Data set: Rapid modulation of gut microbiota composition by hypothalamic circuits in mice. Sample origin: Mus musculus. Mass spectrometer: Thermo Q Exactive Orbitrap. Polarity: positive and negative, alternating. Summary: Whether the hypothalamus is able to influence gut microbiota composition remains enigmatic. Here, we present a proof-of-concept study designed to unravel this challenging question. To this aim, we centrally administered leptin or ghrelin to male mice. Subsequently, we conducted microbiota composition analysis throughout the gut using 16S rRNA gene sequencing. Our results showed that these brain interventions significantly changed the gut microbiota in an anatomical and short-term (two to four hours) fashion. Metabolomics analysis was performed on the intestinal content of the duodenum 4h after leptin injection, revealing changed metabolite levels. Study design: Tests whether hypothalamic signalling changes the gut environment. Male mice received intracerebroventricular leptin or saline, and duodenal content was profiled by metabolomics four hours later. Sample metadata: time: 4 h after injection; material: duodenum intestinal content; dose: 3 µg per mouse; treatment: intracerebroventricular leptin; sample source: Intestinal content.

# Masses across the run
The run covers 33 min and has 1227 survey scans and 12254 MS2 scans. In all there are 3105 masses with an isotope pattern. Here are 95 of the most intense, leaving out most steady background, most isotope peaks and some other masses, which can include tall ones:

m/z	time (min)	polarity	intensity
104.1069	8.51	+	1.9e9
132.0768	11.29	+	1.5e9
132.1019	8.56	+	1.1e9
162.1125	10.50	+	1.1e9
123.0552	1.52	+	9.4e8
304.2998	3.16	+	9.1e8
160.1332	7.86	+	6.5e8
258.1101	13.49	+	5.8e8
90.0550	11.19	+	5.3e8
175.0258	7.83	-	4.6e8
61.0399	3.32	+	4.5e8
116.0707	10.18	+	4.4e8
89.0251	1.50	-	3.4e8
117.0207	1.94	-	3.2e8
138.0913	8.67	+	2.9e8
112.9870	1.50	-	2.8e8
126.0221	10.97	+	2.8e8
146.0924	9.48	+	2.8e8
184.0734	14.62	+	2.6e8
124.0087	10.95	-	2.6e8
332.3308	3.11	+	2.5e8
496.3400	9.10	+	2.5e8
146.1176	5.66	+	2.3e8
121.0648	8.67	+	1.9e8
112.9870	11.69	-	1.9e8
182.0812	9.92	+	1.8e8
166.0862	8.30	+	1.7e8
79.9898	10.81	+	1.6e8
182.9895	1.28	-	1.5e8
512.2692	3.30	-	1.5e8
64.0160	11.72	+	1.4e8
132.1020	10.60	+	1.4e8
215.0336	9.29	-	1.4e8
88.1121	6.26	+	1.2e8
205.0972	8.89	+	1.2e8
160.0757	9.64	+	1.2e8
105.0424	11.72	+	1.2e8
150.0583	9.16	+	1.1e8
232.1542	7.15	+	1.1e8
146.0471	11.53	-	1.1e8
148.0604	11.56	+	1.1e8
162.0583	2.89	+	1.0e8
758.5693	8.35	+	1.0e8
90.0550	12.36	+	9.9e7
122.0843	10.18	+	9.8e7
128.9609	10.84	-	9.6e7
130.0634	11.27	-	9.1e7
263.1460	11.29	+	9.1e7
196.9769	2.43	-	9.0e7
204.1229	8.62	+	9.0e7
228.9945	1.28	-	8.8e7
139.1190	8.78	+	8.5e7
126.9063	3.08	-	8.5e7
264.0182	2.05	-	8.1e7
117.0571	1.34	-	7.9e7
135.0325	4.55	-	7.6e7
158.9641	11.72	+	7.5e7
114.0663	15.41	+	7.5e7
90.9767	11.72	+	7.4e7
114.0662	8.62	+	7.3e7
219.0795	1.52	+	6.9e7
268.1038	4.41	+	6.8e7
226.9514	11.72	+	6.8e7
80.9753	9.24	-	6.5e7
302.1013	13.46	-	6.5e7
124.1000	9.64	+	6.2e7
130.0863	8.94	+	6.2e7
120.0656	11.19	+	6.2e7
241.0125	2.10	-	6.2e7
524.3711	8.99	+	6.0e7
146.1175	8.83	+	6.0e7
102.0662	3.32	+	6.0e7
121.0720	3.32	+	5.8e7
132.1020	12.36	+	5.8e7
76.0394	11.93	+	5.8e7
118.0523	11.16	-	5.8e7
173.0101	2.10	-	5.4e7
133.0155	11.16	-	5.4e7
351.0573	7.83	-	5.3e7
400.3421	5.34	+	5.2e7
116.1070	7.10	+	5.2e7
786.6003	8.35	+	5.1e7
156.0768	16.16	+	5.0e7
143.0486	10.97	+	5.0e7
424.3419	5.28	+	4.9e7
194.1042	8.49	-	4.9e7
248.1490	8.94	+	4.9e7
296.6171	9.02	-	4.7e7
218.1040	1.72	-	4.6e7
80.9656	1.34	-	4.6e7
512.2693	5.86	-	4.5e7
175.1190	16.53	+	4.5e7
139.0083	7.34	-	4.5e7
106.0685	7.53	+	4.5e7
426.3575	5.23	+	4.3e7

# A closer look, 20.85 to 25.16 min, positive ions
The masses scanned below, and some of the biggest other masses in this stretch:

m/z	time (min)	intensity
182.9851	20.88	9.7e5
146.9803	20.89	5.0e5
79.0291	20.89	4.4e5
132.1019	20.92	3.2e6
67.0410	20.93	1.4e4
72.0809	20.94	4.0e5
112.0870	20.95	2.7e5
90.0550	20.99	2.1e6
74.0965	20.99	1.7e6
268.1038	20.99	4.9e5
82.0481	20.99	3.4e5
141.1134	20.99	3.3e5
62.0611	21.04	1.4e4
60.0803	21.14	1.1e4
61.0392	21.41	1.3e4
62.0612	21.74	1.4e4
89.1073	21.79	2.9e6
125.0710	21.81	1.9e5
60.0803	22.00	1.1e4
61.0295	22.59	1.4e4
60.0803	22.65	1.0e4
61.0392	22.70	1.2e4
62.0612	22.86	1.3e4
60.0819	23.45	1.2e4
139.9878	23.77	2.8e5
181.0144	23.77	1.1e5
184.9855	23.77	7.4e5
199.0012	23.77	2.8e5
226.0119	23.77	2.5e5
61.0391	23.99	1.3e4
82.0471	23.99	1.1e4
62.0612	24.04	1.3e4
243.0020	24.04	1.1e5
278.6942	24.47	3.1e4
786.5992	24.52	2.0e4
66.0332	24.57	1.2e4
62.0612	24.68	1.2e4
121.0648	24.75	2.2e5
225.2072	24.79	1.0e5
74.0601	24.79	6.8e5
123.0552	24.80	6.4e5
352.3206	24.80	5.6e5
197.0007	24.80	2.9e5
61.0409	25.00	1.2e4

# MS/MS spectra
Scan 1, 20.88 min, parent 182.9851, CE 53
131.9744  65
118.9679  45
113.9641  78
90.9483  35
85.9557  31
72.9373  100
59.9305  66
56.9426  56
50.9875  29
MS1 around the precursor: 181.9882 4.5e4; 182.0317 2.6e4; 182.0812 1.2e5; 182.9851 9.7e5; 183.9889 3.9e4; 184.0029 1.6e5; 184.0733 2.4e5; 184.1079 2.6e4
Reads as inorganic or metal-containing ion. Estimated probability 0.80.

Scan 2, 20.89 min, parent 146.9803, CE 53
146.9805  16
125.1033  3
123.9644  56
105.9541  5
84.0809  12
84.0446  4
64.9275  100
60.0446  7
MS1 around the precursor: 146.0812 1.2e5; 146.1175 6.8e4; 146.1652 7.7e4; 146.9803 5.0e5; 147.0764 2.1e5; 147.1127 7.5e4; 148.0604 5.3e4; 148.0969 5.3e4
Reads as inorganic or metal-containing ion. Estimated probability 0.80.

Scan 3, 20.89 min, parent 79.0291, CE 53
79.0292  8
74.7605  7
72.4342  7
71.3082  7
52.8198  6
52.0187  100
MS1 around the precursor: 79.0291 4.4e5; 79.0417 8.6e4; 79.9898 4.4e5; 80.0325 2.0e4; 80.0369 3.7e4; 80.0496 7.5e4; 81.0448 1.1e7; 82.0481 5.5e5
Likely formula C4H2N2 ([M+H]+, ion C4H3N2+). A better scan would help confirm this. Estimated probability 0.78.
Peak assignments: 79.0292 C4H3N2+ precursor; 52.0187 C3H2N+ (HCN lost)

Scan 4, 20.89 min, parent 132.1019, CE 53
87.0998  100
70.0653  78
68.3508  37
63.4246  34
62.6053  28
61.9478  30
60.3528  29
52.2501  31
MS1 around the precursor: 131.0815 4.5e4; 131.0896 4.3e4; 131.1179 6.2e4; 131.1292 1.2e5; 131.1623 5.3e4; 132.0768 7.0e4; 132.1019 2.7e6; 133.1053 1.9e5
Likely formula C6H13NO2 ([M+H]+, ion C6H14NO2+). Some main peaks are unassigned, so the spectrum may be mixed.

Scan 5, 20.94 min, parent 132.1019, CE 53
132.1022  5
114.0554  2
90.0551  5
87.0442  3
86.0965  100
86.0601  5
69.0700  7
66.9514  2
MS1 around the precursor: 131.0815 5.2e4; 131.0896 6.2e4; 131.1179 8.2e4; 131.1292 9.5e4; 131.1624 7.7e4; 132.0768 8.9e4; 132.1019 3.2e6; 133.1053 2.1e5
Tentatively Leucine, CC(C)CC(N)C(=O)O or a related isomer (C6H13NO2, [M+H]+). Estimated probability 0.54. Class: Carboxylic acids and derivatives.
Peak assignments: 132.1022 C6H14NO2+ precursor; 90.0551 C3H8NO2+ (C3H6 lost); 86.0965 C5H12N+ (CH2O2 lost); 86.0601 C4H8NO+ (C2H6O lost); 69.0700 C5H9+ (CH5NO2 lost)

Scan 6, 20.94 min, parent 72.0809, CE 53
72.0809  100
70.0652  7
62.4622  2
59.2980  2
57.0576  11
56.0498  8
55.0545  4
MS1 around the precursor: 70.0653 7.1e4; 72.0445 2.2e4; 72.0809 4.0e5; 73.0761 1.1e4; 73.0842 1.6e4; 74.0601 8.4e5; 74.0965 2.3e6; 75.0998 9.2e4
Composition C4H10N+; not identified further. Estimated probability 1.00.
Peak assignments: 72.0809 C4H10N+ precursor; 56.0498 C3H6N+ (CH4 lost); 55.0545 C4H7+ (NH3 lost)

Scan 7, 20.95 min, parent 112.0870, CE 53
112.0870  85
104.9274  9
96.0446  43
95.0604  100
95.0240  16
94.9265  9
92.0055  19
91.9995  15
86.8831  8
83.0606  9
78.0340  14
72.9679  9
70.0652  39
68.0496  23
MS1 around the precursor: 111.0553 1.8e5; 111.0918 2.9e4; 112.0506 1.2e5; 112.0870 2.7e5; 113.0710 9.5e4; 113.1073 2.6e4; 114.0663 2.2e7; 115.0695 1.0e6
Composition C5H10N3+; not identified further. May be an in-source fragment. Estimated probability 1.00.
Peak assignments: 112.0870 C5H10N3+ precursor; 95.0604 C5H7N2+ (NH3 lost); 83.0606 C4H7N2+ (CH3N lost); 70.0652 C4H8N+ (CH2N2 lost); 68.0496 C4H6N+ (CH4N2 lost)

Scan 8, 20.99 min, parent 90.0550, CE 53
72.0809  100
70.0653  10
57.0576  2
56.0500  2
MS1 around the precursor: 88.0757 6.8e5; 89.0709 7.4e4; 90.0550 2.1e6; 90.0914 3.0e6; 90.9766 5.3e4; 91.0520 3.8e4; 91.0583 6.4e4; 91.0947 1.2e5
Composition C3H8NO2+; not identified further. Some main peaks are unassigned, so the spectrum may be mixed. The spectrum may be mixed.

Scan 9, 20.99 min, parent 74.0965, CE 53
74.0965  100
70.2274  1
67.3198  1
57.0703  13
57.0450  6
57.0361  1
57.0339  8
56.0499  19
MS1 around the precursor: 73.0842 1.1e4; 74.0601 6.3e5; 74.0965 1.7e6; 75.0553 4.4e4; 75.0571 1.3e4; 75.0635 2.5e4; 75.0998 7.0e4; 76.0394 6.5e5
Composition C4H12N+; not identified further.

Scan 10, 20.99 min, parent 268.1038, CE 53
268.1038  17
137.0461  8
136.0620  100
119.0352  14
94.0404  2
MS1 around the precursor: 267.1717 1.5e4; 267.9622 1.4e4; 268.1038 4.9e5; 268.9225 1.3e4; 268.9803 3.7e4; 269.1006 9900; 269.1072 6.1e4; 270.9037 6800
[M+H]+ of C10H13N5O4, probably Adenosine, Nc1ncnc2c1ncn2C1OC(CO)C(O)C1O. Estimated probability 0.84. Class: Purine nucleosides.
Peak assignments: 268.1038 C10H14N5O4+ precursor; 137.0461 C5H5N4O+; 136.0620 C5H6N5+ protonated adenine; 119.0352 C5H3N4+
Ranked candidates for C10H13N5O4 [M+H]+: Adenosine, Nc1ncnc2c1ncn2C1OC(CO)C(O)C1O (0.84); none of these (0.16)

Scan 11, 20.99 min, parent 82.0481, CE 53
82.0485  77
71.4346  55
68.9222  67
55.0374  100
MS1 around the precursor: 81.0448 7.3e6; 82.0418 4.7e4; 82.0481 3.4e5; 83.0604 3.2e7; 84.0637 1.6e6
Composition C4H5N2+; not identified further. The selected precursor is its M+1 isotope peak.

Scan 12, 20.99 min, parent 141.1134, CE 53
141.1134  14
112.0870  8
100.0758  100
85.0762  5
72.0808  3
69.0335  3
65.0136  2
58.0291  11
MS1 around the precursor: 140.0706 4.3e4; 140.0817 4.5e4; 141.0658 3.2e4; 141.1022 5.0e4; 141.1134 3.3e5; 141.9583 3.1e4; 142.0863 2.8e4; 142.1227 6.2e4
Composition C6H13N4+; not identified further.

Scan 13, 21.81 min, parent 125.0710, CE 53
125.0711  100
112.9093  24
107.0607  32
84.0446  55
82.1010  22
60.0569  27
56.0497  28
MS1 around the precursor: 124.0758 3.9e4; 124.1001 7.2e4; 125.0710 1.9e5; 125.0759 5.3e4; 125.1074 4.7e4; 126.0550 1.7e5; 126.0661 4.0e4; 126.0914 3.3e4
Ion formula probably C6H9N2O+. Estimated probability 0.89.
Peak assignments: 125.0711 C6H9N2O+ precursor; 107.0607 C6H7N2+ (H2O lost); 84.0446 C4H6NO+ (C2H3N lost); 56.0497 C3H6N+ (C3H3NO lost)

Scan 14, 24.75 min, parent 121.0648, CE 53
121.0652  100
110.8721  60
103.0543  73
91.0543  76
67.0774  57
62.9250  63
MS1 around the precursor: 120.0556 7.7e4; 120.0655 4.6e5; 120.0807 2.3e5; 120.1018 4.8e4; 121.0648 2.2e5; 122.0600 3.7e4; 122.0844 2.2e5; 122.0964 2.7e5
Composition C8H9O+; not identified further.

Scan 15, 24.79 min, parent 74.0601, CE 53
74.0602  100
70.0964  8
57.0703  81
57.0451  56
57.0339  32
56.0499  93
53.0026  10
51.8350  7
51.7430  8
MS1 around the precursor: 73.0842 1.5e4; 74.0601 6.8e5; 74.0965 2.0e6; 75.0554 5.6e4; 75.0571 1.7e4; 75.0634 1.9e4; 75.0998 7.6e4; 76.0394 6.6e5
Composition C3H8NO+; not identified further. A better scan would help confirm this. The spectrum may be mixed.

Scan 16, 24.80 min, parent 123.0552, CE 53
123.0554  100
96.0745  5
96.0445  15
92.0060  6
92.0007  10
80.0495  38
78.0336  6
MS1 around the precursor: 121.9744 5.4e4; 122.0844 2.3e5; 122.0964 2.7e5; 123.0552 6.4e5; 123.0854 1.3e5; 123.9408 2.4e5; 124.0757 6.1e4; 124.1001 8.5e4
Tentatively Nicotinamide, NC(=O)c1cccnc1 or a related isomer (C6H6N2O, [M+H]+). Estimated probability 0.70. Class: Pyridines and derivatives.
Peak assignments: 123.0554 C6H7N2O+ precursor; 96.0445 C5H6NO+ (HCN lost); 80.0495 C5H6N+ (HNCO lost); 78.0336 C5H4N+ (CH3NO lost)
Ranked candidates for C6H6N2O [M+H]+: Nicotinamide, NC(=O)c1cccnc1 (0.43); none of these (0.57)

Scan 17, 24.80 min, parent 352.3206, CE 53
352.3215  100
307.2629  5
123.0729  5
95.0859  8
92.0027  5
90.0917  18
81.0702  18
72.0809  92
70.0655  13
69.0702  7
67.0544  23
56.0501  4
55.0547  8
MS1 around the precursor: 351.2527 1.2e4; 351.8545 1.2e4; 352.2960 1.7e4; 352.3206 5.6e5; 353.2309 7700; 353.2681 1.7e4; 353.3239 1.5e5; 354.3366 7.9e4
Tentatively 2-(dimethylamino)ethyl (9Z,12Z)-octadeca-9,12-dienoate, CCCCCC=CCC=CCCCCCCCC(=O)OCCN(C)C or a related isomer (C22H41NO2, [M+H]+). Estimated probability 0.55. Class: Fatty Acyls.
Peak assignments: 352.3215 C22H42NO2+ precursor; 307.2629 C20H35O2+ (C2H7N lost); 95.0859 C7H11+; 90.0917 C4H12NO+; 81.0702 C6H9+; 72.0809 C4H10N+; 70.0655 C4H8N+; 69.0702 C5H9+; 67.0544 C5H7+; 56.0501 C3H6N+; 55.0547 C4H7+

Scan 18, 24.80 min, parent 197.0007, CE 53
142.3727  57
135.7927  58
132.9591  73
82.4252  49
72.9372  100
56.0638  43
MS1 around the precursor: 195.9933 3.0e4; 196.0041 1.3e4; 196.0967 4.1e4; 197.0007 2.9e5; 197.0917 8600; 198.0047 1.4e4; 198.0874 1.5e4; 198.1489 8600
Reads as inorganic or metal-containing ion. A better scan would help confirm this. Estimated probability 0.78.

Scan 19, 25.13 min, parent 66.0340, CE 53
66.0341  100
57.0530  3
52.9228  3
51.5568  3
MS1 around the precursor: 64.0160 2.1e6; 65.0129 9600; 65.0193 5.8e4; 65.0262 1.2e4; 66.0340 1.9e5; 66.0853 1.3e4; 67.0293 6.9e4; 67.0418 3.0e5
Ion formula probably C4H4N+. This ion alone may not settle the call.

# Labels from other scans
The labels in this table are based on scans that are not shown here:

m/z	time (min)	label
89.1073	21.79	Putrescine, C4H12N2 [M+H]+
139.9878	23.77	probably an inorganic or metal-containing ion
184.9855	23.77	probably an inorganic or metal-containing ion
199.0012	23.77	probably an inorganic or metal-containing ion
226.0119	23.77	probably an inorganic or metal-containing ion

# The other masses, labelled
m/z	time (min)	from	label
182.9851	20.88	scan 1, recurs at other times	probably an inorganic or metal-containing ion (perhaps background, or a peak's tail)
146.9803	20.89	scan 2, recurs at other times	probably an inorganic or metal-containing ion (perhaps background, or a peak's tail)
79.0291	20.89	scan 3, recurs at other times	probably C4H2N2 [M+H]+ (perhaps background, or a peak's tail)
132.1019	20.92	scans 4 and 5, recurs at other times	tentatively Leucine or an isomer, C6H13NO2 [M+H]+ (perhaps background, or a peak's tail)
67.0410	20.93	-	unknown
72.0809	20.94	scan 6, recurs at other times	C4H10N+ (perhaps background, or a peak's tail)
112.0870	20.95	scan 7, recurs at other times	C5H10N3+ (perhaps background, or a peak's tail)
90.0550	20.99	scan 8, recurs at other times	probably C3H8NO2+ (the spectrum may be mixed) (perhaps background, or a peak's tail)
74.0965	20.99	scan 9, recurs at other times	probably C4H12N+ (perhaps background, or a peak's tail)
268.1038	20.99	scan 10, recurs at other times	likely Adenosine, C10H13N5O4 [M+H]+ (perhaps background, or a peak's tail)
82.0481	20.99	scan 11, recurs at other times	perhaps an isotope peak of C4H5N2+ (perhaps background, or a peak's tail)
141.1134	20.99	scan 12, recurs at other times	probably C6H13N4+ (perhaps background, or a peak's tail)
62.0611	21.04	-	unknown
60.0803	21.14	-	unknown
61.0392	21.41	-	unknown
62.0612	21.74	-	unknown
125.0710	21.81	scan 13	tentatively C6H9N2O+
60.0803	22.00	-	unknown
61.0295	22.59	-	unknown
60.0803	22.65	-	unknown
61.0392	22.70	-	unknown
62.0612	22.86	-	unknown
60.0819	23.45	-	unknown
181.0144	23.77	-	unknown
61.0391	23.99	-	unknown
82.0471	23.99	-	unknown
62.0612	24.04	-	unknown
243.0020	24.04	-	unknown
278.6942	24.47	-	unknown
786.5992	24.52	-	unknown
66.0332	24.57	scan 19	tentatively C4H4N+
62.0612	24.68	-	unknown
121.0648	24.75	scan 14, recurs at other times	probably C8H9O+ (perhaps background, or a peak's tail)
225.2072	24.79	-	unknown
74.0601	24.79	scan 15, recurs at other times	probably C3H8NO+ (the spectrum may be mixed) (perhaps background, or a peak's tail)
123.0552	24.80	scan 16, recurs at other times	tentatively Nicotinamide or an isomer, C6H6N2O [M+H]+ (perhaps background, or a peak's tail)
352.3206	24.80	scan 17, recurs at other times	tentatively 2-(dimethylamino)ethyl (9Z,12Z)-octadeca-9,12-dienoate or an isomer, C22H41NO2 [M+H]+ (perhaps background, or a peak's tail)
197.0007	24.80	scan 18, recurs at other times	probably an inorganic or metal-containing ion (perhaps background, or a peak's tail)
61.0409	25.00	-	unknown